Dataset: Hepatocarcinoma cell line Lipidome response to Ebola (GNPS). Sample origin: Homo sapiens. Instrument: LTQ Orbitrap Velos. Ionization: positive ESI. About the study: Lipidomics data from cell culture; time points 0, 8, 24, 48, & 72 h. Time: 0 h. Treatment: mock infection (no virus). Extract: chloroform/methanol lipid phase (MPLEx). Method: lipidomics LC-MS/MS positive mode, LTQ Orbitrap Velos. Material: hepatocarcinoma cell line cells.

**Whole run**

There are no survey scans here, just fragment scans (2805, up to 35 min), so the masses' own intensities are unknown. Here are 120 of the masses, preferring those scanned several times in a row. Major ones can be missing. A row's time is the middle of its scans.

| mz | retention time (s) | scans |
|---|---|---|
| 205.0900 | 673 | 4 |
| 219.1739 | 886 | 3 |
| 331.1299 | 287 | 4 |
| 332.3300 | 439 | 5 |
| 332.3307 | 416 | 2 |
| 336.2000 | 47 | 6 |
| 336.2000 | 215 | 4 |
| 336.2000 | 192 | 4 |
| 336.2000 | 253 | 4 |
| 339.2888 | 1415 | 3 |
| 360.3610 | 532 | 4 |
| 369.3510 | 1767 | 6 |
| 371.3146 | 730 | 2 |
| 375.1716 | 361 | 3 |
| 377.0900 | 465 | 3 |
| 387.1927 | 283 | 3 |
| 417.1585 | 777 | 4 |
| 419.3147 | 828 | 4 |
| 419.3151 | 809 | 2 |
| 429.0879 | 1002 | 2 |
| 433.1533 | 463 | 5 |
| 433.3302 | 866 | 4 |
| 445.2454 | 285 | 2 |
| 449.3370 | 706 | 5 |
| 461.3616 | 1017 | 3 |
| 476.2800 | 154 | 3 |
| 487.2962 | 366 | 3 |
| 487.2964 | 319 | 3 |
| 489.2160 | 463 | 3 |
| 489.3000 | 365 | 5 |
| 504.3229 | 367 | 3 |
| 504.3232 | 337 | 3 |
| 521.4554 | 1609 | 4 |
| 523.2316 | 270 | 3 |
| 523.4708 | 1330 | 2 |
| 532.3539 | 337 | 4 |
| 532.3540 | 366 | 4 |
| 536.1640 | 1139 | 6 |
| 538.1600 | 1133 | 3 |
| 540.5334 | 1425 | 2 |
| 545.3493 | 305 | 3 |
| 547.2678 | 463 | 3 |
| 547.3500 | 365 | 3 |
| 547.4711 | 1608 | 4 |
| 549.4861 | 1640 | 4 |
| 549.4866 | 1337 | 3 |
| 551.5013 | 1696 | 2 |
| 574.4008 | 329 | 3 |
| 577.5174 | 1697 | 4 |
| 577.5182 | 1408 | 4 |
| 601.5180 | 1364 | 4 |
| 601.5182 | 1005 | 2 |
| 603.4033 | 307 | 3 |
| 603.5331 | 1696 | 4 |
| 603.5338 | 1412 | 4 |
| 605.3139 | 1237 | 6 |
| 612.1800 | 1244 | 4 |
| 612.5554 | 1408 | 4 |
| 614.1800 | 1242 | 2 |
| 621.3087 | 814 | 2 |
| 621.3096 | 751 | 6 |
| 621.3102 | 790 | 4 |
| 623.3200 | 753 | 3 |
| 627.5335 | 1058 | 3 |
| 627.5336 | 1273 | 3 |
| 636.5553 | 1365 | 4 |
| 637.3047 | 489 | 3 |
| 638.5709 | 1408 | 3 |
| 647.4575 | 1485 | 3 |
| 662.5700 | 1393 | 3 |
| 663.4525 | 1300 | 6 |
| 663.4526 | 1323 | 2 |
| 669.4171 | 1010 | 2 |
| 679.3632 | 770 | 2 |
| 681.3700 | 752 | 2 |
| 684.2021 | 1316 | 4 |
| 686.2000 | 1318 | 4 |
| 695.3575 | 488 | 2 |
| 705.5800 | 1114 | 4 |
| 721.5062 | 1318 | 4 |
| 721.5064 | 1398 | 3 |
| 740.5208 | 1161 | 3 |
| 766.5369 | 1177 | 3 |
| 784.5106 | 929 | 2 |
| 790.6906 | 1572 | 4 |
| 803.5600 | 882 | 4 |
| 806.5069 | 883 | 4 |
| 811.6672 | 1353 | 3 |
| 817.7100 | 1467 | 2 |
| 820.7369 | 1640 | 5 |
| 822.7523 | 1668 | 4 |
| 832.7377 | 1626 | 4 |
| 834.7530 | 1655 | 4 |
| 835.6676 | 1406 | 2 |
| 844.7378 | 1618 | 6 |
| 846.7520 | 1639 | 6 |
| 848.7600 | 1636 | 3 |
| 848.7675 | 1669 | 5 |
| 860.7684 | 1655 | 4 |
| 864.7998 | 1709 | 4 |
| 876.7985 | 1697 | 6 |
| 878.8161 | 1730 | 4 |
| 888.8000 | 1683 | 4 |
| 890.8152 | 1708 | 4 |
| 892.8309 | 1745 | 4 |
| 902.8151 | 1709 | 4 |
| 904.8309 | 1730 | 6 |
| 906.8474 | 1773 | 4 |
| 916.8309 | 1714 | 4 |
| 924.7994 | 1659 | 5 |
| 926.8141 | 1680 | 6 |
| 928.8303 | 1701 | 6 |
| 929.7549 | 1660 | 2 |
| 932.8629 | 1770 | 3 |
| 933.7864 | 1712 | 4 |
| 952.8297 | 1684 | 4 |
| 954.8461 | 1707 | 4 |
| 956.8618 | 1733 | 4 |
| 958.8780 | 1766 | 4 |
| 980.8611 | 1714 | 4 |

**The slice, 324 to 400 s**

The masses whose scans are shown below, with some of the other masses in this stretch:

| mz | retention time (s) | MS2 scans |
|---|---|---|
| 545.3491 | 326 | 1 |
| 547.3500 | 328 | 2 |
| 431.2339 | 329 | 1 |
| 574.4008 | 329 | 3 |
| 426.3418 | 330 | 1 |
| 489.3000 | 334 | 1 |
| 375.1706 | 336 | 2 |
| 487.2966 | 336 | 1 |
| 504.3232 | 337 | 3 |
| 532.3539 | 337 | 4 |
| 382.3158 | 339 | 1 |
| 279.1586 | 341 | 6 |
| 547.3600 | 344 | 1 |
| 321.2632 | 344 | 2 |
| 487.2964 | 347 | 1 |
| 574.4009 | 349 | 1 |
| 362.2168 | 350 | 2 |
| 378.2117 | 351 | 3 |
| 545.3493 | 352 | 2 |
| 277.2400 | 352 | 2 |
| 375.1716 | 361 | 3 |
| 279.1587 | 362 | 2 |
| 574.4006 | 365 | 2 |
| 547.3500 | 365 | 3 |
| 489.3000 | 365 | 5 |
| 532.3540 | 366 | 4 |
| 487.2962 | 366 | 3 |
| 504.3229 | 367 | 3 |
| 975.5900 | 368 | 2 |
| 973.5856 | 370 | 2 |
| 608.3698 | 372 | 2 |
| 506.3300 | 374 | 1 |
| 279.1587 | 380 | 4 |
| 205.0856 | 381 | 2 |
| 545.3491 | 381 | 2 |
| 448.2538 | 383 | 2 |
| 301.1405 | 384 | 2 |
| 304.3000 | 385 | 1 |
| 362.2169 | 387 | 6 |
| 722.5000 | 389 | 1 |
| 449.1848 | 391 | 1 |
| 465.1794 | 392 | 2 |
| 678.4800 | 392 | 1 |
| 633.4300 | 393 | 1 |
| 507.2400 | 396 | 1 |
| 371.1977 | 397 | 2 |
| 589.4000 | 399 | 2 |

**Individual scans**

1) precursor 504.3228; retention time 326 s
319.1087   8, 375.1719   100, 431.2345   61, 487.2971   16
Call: Ion formula probably C29H47NO4P+. Estimated probability 0.59.
Peak formulas, by exact mass: 319.1087 = C17H20O4P+ (loss of C12H27N); 375.1719 = C21H28O4P+ (loss of C8H19N); 431.2345 = C25H36O4P+ (loss of C4H11N); 487.2971 = C29H44O4P+ (loss of NH3)
Ranked candidates for C29H43O4P [M+NH4]+: CC(C)(C)c1cc2c(c(C(C)(C)C)c1)OP(=O)(O)Oc1c(cc(C(C)(C)C)cc1C(C)(C)C)C2 0.47; other 0.53

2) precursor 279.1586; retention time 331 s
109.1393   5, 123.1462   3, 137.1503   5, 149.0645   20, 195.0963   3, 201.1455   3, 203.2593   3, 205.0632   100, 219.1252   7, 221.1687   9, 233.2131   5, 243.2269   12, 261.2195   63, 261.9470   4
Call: Ion formula probably C16H23O4+. This scan alone may not settle the call. Much of the strong signal is not assigned to this ion.

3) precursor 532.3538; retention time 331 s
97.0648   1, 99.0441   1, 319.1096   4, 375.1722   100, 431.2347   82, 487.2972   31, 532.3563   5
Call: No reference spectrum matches. Ranked ion formulas (unconfirmed): C31H51NO4P+, score 0.46. Neutral losses: C2H7N to 487.2972.

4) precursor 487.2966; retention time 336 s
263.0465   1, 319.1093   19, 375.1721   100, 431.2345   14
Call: [M+H]+ of C29H43O4P; best candidate, uncertain: CC(C)(C)c1cc2c(c(C(C)(C)C)c1)OP(=O)(O)Oc1c(cc(C(C)(C)C)cc1C(C)(C)C)C2. Estimated probability 0.54.
Peak formulas, by exact mass: 319.1093 = C17H20O4P+ (loss of C12H24); 375.1721 = C21H28O4P+ (loss of C8H16); 431.2345 = C25H36O4P+ (loss of C4H8)
Ranked candidates for C29H43O4P [M+H]+: CC(C)(C)c1cc2c(c(C(C)(C)C)c1)OP(=O)(O)Oc1c(cc(C(C)(C)C)cc1C(C)(C)C)C2 0.54; CC(C)(C)c1ccc2c(C(C)(C)C)c1Cc1c(C(C)(C)C)ccc(c1C(C)(C)C)OP(=O)(O)O2 0.04; COP1(=O)Oc2c(cc(C(C)(C)C)cc2C(C)(C)C)-c2cc(C(C)(C)C)cc(C(C)(C)C)c2O1 0.04; CC(C)(C)c1cc2c(c(C(C)(C)C)c1)Cc1c(cc(C(C)(C)C)cc1C(C)(C)C)OP(=O)(O)O2 0.04; other 0.34

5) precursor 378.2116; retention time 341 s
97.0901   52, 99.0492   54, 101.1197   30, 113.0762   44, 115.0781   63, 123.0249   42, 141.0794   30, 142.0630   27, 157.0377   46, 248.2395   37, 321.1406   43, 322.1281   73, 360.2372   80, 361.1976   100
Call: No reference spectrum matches. No formula scored well.

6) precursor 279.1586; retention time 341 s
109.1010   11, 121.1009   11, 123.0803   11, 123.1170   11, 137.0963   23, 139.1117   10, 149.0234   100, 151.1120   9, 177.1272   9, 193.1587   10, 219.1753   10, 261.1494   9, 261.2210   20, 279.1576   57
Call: Ion C16H23O4+, likely [M+H]+ of C16H22O4; structure open. Estimated probability 1.00. Class: Benzene and substituted derivatives.
Peak formulas, by exact mass: 109.1010 = C8H13+ (loss of C8H10O4); 121.1009 = C9H13+ (loss of C7H10O4); 123.0803 = C8H11O+ (loss of C8H12O3); 123.1170 = C9H15+ (loss of C7H8O4); 137.0963 = C9H13O+ (loss of C7H10O3); 139.1117 = C9H15O+ (loss of C7H8O3); 149.0234 = C8H5O3+ (loss of C8H18O); 151.1120 = C10H15O+ (loss of C6H8O3); 177.1272 = C12H17O+ (loss of C4H6O3); 193.1587 = C13H21O+ (loss of C3H2O3); 261.1494 = C16H21O3+ (loss of H2O); 279.1576 = C16H23O4+ precursor
Ranked candidates for C16H22O4 [M+H]+: Dibutyl phthalate, CCCCOC(=O)c1ccccc1C(=O)OCCCC 0.28; Octyl hydrogen phthalate, CCCCCCCCOC(=O)c1ccccc1C(=O)O 0.09; MEHP, CCCCC(CC)COC(=O)c1ccccc1C(=O)O 0.08; Diisobutyl phthalate, CC(C)COC(=O)c1ccccc1C(=O)OCC(C)C 0.05; other 0.50

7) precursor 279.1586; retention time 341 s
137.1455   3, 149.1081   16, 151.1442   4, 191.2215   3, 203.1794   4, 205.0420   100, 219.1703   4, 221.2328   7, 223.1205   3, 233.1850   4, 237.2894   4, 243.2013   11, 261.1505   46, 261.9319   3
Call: Composition C16H23O4+; not identified further. This scan alone may not settle the call. Much of the strong signal is not assigned to this ion.

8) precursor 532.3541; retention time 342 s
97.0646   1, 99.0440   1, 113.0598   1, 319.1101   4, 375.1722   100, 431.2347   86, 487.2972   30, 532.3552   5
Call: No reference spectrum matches. Ranked ion formulas (unconfirmed): C31H51NO4P+, score 0.44. Neutral losses: C2H7N to 487.2972.

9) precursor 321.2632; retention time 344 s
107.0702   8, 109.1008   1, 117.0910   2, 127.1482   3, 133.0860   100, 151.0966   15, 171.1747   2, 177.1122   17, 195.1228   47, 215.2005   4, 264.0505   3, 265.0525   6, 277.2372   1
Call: [M+H]+ of C17H36O5; best candidate, uncertain: 2-[2-[2-(2-nonoxyethoxy)ethoxy]ethoxy]ethanol, CCCCCCCCCOCCOCCOCCOCCO. Estimated probability 0.70. Class: Organooxygen compounds.
Peak formulas, by exact mass: 107.0702 = C4H11O3+; 151.0966 = C6H15O4+ (loss of C11H22O); 195.1228 = C8H19O5+ (loss of C9H18)
Ranked candidates for C17H36O5 [M+H]+: 2-[2-[2-(2-nonoxyethoxy)ethoxy]ethoxy]ethanol, CCCCCCCCCOCCOCCOCCOCCO 0.70; 2-[2-[2-[2-(7-methyloctoxy)ethoxy]ethoxy]ethoxy]ethanol, CC(C)CCCCCCOCCOCCOCCOCCO 0.03; other 0.27

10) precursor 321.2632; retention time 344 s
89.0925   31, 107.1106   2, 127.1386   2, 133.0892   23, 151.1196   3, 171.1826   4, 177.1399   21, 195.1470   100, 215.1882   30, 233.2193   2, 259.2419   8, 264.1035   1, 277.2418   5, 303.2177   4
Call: Composition C17H37O5+; not identified further. This scan alone may not settle the call. Much of the strong signal is not assigned to this ion.

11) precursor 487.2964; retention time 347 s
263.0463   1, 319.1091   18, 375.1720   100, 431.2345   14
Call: [M+H]+ of C29H43O4P; best candidate, uncertain: CC(C)(C)c1cc2c(c(C(C)(C)C)c1)OP(=O)(O)Oc1c(cc(C(C)(C)C)cc1C(C)(C)C)C2. Estimated probability 0.54. Class: Organic phosphoric acids and derivatives.
Peak formulas, by exact mass: 319.1091 = C17H20O4P+ (loss of C12H24); 375.1720 = C21H28O4P+ (loss of C8H16); 431.2345 = C25H36O4P+ (loss of C4H8)
Ranked candidates for C29H43O4P [M+H]+: CC(C)(C)c1cc2c(c(C(C)(C)C)c1)OP(=O)(O)Oc1c(cc(C(C)(C)C)cc1C(C)(C)C)C2 0.54; CC(C)(C)c1ccc2c(C(C)(C)C)c1Cc1c(C(C)(C)C)ccc(c1C(C)(C)C)OP(=O)(O)O2 0.04; COP1(=O)Oc2c(cc(C(C)(C)C)cc2C(C)(C)C)-c2cc(C(C)(C)C)cc(C(C)(C)C)c2O1 0.04; CC(C)(C)c1cc2c(c(C(C)(C)C)c1)Cc1c(cc(C(C)(C)C)cc1C(C)(C)C)OP(=O)(O)O2 0.04; other 0.34

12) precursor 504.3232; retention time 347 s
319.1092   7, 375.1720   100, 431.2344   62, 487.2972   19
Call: Elutes with scan 4, and the two masses fit one molecule, C29H43O4P, as [M+H]+ there and [M+NH4]+ here. That would make the ion C29H47NO4P+.
Peak formulas, by exact mass: 319.1092 = C17H20O4P+ (loss of C12H27N); 375.1720 = C21H28O4P+ (loss of C8H19N); 431.2344 = C25H36O4P+ (loss of C4H11N); 487.2972 = C29H44O4P+ (loss of NH3)
Ranked candidates for C29H43O4P [M+NH4]+: CC(C)(C)c1cc2c(c(C(C)(C)C)c1)OP(=O)(O)Oc1c(cc(C(C)(C)C)cc1C(C)(C)C)C2 0.47; other 0.53

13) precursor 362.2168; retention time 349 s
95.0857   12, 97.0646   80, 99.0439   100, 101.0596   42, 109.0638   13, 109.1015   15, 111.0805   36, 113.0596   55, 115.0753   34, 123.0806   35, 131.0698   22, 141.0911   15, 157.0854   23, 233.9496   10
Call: Ion C17H32NO7+, likely [M+NH4]+ of C17H28O7; structure open. Estimated probability 0.79.
Peak formulas, by exact mass: 95.0857 = C7H11+; 97.0646 = C6H9O+; 99.0439 = C5H7O2+; 101.0596 = C5H9O2+; 109.0638 = C7H9O+; 109.1015 = C8H13+; 111.0805 = C7H11O+; 113.0596 = C6H9O2+; 115.0753 = C6H11O2+; 123.0806 = C8H11O+; 131.0698 = C6H11O3+; 141.0911 = C8H13O2+; 157.0854 = C8H13O3+

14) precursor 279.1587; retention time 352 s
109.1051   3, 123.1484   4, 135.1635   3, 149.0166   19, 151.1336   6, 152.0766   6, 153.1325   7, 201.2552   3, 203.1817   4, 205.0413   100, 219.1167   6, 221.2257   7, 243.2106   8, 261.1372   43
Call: Composition C16H23O4+; not identified further. This scan alone may not settle the call. Much of the strong signal is not assigned to this ion.

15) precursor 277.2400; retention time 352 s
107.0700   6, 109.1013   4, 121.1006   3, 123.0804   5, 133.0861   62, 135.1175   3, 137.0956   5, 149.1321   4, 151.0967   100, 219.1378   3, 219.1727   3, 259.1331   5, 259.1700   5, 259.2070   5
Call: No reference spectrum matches. No formula scored well.

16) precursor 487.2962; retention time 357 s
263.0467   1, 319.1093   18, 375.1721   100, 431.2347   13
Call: [M+H]+ of C29H43O4P; best candidate, uncertain: CC(C)(C)c1cc2c(c(C(C)(C)C)c1)OP(=O)(O)Oc1c(cc(C(C)(C)C)cc1C(C)(C)C)C2. Estimated probability 0.54. Class: Organic phosphoric acids and derivatives.
Peak formulas, by exact mass: 319.1093 = C17H20O4P+ (loss of C12H24); 375.1721 = C21H28O4P+ (loss of C8H16); 431.2347 = C25H36O4P+ (loss of C4H8)
Ranked candidates for C29H43O4P [M+H]+: CC(C)(C)c1cc2c(c(C(C)(C)C)c1)OP(=O)(O)Oc1c(cc(C(C)(C)C)cc1C(C)(C)C)C2 0.54; CC(C)(C)c1ccc2c(C(C)(C)C)c1Cc1c(C(C)(C)C)ccc(c1C(C)(C)C)OP(=O)(O)O2 0.04; COP1(=O)Oc2c(cc(C(C)(C)C)cc2C(C)(C)C)-c2cc(C(C)(C)C)cc(C(C)(C)C)c2O1 0.04; CC(C)(C)c1cc2c(c(C(C)(C)C)c1)Cc1c(cc(C(C)(C)C)cc1C(C)(C)C)OP(=O)(O)O2 0.04; other 0.34

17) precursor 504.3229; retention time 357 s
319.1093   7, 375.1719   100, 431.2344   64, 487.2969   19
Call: Elutes with scan 16, and together they fit one molecule, C29H43O4P, as [M+H]+ there and [M+NH4]+ here. The ion is then C29H47NO4P+.
Peak formulas, by exact mass: 319.1093 = C17H20O4P+ (loss of C12H27N); 375.1719 = C21H28O4P+ (loss of C8H19N); 431.2344 = C25H36O4P+ (loss of C4H11N); 487.2969 = C29H44O4P+ (loss of NH3)
Ranked candidates for C29H43O4P [M+NH4]+: CC(C)(C)c1cc2c(c(C(C)(C)C)c1)OP(=O)(O)Oc1c(cc(C(C)(C)C)cc1C(C)(C)C)C2 0.47; other 0.53

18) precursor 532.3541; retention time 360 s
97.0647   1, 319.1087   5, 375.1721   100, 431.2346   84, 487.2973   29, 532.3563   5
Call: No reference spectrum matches. Ranked ion formulas (unconfirmed): C31H51NO4P+, score 0.38. Neutral losses: C2H7N to 487.2973.

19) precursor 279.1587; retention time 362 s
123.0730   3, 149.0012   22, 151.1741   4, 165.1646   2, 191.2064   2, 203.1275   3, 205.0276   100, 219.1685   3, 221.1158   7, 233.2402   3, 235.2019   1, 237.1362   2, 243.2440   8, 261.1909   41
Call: Composition C16H23O4+; not identified further. This scan alone may not settle the call. Much of the strong signal is not assigned to this ion.

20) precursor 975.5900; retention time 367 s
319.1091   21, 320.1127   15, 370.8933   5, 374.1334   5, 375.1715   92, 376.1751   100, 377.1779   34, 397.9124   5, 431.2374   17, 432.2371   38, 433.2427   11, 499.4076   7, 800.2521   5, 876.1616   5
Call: Ion formula probably C58H87O8P2+. The selected precursor is its M+2 isotope peak.

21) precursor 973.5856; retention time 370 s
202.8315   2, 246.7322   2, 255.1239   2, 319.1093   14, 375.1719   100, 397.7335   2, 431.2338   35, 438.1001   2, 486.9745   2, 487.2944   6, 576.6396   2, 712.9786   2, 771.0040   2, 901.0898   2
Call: This mass peaks at the same time as that of scan 16, and the two masses fit one molecule, C29H43O4P, as [M+H]+ there and [2M+H]+ here. The ion is then C58H87O8P2+.
Peak formulas, by exact mass: 319.1093 = C17H20O4P+; 375.1719 = C21H28O4P+; 487.2944 = C22H49O7P2+

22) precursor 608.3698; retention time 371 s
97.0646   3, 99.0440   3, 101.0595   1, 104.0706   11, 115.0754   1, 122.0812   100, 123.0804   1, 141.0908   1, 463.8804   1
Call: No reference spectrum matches. Ranked ion formulas (unconfirmed): C33H55NO7P+, score 0.64. Top candidate: [M+H]+ of C33H54NO7P. Assuming C33H55NO7P+: assigned product ions: 122.0812 C4H12NO3+, 104.0706 C4H10NO2+.

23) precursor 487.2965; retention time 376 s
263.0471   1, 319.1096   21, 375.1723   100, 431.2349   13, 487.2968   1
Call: [M+H]+ of C29H43O4P; best candidate, uncertain: CC(C)(C)c1cc2c(c(C(C)(C)C)c1)OP(=O)(O)Oc1c(cc(C(C)(C)C)cc1C(C)(C)C)C2. Estimated probability 0.54. Class: Organic phosphoric acids and derivatives.
Peak formulas, by exact mass: 319.1096 = C17H20O4P+ (loss of C12H24); 375.1723 = C21H28O4P+ (loss of C8H16); 431.2349 = C25H36O4P+ (loss of C4H8); 487.2968 = C29H44O4P+ precursor
Ranked candidates for C29H43O4P [M+H]+: CC(C)(C)c1cc2c(c(C(C)(C)C)c1)OP(=O)(O)Oc1c(cc(C(C)(C)C)cc1C(C)(C)C)C2 0.54; CC(C)(C)c1ccc2c(C(C)(C)C)c1Cc1c(C(C)(C)C)ccc(c1C(C)(C)C)OP(=O)(O)O2 0.04; COP1(=O)Oc2c(cc(C(C)(C)C)cc2C(C)(C)C)-c2cc(C(C)(C)C)cc(C(C)(C)C)c2O1 0.04; CC(C)(C)c1cc2c(c(C(C)(C)C)c1)Cc1c(cc(C(C)(C)C)cc1C(C)(C)C)OP(=O)(O)O2 0.04; other 0.34

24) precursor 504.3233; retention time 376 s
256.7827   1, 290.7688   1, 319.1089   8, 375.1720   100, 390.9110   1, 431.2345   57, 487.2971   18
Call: This mass peaks at the same time as that of scan 16, and the two masses fit one molecule, C29H43O4P, as [M+H]+ there and [M+NH4]+ here. That would make the ion C29H47NO4P+.
Peak formulas, by exact mass: 319.1089 = C17H20O4P+ (loss of C12H27N); 375.1720 = C21H28O4P+ (loss of C8H19N); 431.2345 = C25H36O4P+ (loss of C4H11N); 487.2971 = C29H44O4P+ (loss of NH3)
Ranked candidates for C29H43O4P [M+NH4]+: CC(C)(C)c1cc2c(c(C(C)(C)C)c1)OP(=O)(O)Oc1c(cc(C(C)(C)C)cc1C(C)(C)C)C2 0.47; other 0.53

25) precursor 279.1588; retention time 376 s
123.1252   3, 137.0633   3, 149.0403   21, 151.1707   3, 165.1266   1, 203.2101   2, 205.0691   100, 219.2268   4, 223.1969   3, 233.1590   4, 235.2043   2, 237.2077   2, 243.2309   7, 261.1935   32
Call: Composition C16H23O4+; not identified further. This scan alone may not settle the call. Much of the strong signal is not assigned to this ion.

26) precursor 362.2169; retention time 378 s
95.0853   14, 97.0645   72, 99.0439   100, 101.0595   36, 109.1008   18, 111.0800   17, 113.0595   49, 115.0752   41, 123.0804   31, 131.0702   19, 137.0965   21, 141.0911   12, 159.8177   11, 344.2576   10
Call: Ion C17H32NO7+, likely [M+NH4]+ of C17H28O7; structure open. Estimated probability 0.79.
Peak formulas, by exact mass: 95.0853 = C7H11+; 97.0645 = C6H9O+; 99.0439 = C5H7O2+; 101.0595 = C5H9O2+; 109.1008 = C8H13+; 111.0800 = C7H11O+; 113.0595 = C6H9O2+; 115.0752 = C6H11O2+; 123.0804 = C8H11O+; 131.0702 = C6H11O3+; 137.0965 = C9H13O+; 141.0911 = C8H13O2+

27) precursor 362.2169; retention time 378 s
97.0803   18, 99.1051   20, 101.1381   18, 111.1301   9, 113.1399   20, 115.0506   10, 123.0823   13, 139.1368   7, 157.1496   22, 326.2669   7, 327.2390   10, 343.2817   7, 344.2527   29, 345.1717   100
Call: Composition C17H32NO7+; not identified further. This scan alone may not settle the call. Much of the strong signal is not assigned to this ion.

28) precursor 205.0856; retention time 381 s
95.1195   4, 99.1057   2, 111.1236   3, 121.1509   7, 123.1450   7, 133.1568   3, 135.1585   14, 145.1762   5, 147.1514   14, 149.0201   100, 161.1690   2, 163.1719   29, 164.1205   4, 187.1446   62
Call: Composition C12H13O3+; not identified further. This scan alone may not settle the call. Much of the strong signal is not assigned to this ion.

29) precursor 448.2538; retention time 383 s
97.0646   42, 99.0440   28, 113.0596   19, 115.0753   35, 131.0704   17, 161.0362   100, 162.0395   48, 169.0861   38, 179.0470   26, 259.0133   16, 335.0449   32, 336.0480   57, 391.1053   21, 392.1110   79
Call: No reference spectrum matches. No formula scored well. Low-mass fragments fit 169.0861 C9H13O3+, 131.0704 C6H11O3+, 115.0753 C6H11O2+, 113.0596 C6H9O2+, 99.0440 C5H7O2+, 97.0646 C6H9O+.

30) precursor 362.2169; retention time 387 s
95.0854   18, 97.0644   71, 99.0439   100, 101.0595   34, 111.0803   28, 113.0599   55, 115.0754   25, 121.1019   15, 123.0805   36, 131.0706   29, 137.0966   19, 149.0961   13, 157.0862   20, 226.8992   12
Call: Ion C17H32NO7+, likely [M+NH4]+ of C17H28O7; structure open. Estimated probability 0.78.
Peak formulas, by exact mass: 95.0854 = C7H11+; 97.0644 = C6H9O+; 99.0439 = C5H7O2+; 101.0595 = C5H9O2+; 111.0803 = C7H11O+; 113.0599 = C6H9O2+; 115.0754 = C6H11O2+; 121.1019 = C9H13+; 123.0805 = C8H11O+; 131.0706 = C6H11O3+; 137.0966 = C9H13O+; 149.0961 = C10H13O+; 157.0862 = C8H13O3+

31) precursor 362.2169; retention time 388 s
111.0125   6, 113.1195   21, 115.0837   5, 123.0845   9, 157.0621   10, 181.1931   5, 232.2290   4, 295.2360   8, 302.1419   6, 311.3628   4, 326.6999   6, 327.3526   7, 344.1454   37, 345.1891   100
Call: Composition C17H32NO7+; not identified further. This scan alone may not settle the call.

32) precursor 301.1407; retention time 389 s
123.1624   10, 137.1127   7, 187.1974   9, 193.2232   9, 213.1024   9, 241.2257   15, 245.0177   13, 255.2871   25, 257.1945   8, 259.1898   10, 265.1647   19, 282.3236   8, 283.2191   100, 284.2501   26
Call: Ion formula probably C16H22NaO4+. This scan alone may not settle the call. Much of the strong signal is not assigned to this ion.

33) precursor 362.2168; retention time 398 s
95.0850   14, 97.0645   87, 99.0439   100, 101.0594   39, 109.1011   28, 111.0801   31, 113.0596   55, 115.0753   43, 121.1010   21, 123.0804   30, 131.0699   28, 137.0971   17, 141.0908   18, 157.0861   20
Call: Ion C17H32NO7+, likely [M+NH4]+ of C17H28O7; structure open. Estimated probability 0.79.
Peak formulas, by exact mass: 95.0850 = C7H11+; 97.0645 = C6H9O+; 99.0439 = C5H7O2+; 101.0594 = C5H9O2+; 109.1011 = C8H13+; 111.0801 = C7H11O+; 113.0596 = C6H9O2+; 115.0753 = C6H11O2+; 121.1010 = C9H13+; 123.0804 = C8H11O+; 131.0699 = C6H11O3+; 141.0908 = C8H13O2+; 157.0861 = C8H13O3+

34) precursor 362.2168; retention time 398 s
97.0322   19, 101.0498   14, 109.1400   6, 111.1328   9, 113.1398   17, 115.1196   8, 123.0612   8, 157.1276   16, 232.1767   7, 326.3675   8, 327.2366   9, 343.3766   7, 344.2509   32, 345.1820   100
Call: Composition C17H32NO7+; not identified further. This scan alone may not settle the call. Much of the strong signal is not assigned to this ion.

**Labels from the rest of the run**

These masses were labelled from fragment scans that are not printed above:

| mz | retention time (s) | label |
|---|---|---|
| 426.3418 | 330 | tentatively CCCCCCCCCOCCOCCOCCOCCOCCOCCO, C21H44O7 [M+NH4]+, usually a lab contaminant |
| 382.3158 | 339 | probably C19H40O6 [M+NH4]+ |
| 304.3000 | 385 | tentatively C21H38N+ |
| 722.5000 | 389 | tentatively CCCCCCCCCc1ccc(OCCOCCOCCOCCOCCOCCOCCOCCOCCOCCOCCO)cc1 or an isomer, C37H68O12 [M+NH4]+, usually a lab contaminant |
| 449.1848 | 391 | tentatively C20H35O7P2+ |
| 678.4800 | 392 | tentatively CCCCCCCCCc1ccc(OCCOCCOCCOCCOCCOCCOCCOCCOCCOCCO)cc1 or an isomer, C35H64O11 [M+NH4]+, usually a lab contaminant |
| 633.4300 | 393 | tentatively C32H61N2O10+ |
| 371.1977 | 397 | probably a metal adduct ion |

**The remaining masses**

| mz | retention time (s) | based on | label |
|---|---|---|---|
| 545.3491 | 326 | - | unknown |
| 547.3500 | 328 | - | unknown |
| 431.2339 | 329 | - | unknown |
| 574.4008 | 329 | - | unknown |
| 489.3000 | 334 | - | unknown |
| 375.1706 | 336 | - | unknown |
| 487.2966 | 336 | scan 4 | tentatively CC(C)(C)c1cc2c(c(C(C)(C)C)c1)OP(=O)(O)Oc1c(cc(C(C)(C)C)cc1C(C)(C)C)C2, C29H43O4P [M+H]+, usually a lab contaminant |
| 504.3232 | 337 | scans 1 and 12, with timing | probably [M+NH4]+ of the molecule that gives 487.2966 (C29H43O4P), usually a lab contaminant |
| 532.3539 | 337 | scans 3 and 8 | unknown |
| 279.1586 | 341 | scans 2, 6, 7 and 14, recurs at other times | probably C16H22O4 [M+H]+ (perhaps background, or a peak's tail) |
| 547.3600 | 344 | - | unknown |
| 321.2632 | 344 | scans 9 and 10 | tentatively 2-[2-[2-(2-nonoxyethoxy)ethoxy]ethoxy]ethanol, C17H36O5 [M+H]+, usually a lab contaminant |
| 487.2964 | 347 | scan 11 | tentatively CC(C)(C)c1cc2c(c(C(C)(C)C)c1)OP(=O)(O)Oc1c(cc(C(C)(C)C)cc1C(C)(C)C)C2, C29H43O4P [M+H]+, usually a lab contaminant |
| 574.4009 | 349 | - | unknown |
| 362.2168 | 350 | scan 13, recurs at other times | probably C17H28O7 [M+NH4]+ (perhaps background, or a peak's tail) |
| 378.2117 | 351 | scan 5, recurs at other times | unknown (perhaps background, or a peak's tail) |
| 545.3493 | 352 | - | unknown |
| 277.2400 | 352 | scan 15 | unknown |
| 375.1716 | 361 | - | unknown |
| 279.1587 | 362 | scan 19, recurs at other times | probably C16H23O4+ (the spectrum may be mixed) (perhaps background, or a peak's tail) |
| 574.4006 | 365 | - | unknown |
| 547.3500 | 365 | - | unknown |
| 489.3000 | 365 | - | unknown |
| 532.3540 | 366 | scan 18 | unknown |
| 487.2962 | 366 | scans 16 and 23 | tentatively CC(C)(C)c1cc2c(c(C(C)(C)C)c1)OP(=O)(O)Oc1c(cc(C(C)(C)C)cc1C(C)(C)C)C2, C29H43O4P [M+H]+, usually a lab contaminant |
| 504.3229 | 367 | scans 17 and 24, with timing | probably [M+NH4]+ of the molecule that gives 487.2962 (C29H43O4P), usually a lab contaminant |
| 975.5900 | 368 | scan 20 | perhaps an isotope peak of C58H87O8P2+ |
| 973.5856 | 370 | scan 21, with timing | probably [2M+H]+ of the molecule that gives 487.2962 (C29H43O4P), usually a lab contaminant |
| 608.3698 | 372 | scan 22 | unknown |
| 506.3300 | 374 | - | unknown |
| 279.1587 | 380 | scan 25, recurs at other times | probably C16H23O4+ (the spectrum may be mixed) (perhaps background, or a peak's tail) |
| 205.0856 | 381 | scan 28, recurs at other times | probably C12H13O3+ (the spectrum may be mixed) (perhaps background, or a peak's tail) |
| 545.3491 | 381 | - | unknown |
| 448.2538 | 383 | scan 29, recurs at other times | unknown (perhaps background, or a peak's tail) |
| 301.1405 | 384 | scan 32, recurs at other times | tentatively C16H22NaO4+ (the spectrum may be mixed) (perhaps background, or a peak's tail) |
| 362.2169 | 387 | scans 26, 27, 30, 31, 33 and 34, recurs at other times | probably C17H28O7 [M+NH4]+ (perhaps background, or a peak's tail) |
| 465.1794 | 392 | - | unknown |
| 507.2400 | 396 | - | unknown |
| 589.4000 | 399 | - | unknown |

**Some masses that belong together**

- At 336 s, 2 masses probably come from one molecule, tentatively CC(C)(C)c1cc2c(c(C(C)(C)C)c1)OP(=O)(O)Oc1c(cc(C(C)(C)C)cc1C(C)(C)C)C2 (C29H43O4P), usually a lab contaminant: 487.2966 [M+H]+ and 504.3232 [M+NH4]+.
- At 366 s, 3 masses probably come from one molecule, tentatively CC(C)(C)c1cc2c(c(C(C)(C)C)c1)OP(=O)(O)Oc1c(cc(C(C)(C)C)cc1C(C)(C)C)C2 (C29H43O4P), usually a lab contaminant: 487.2962 [M+H]+, 504.3229 [M+NH4]+ and 973.5856 [2M+H]+.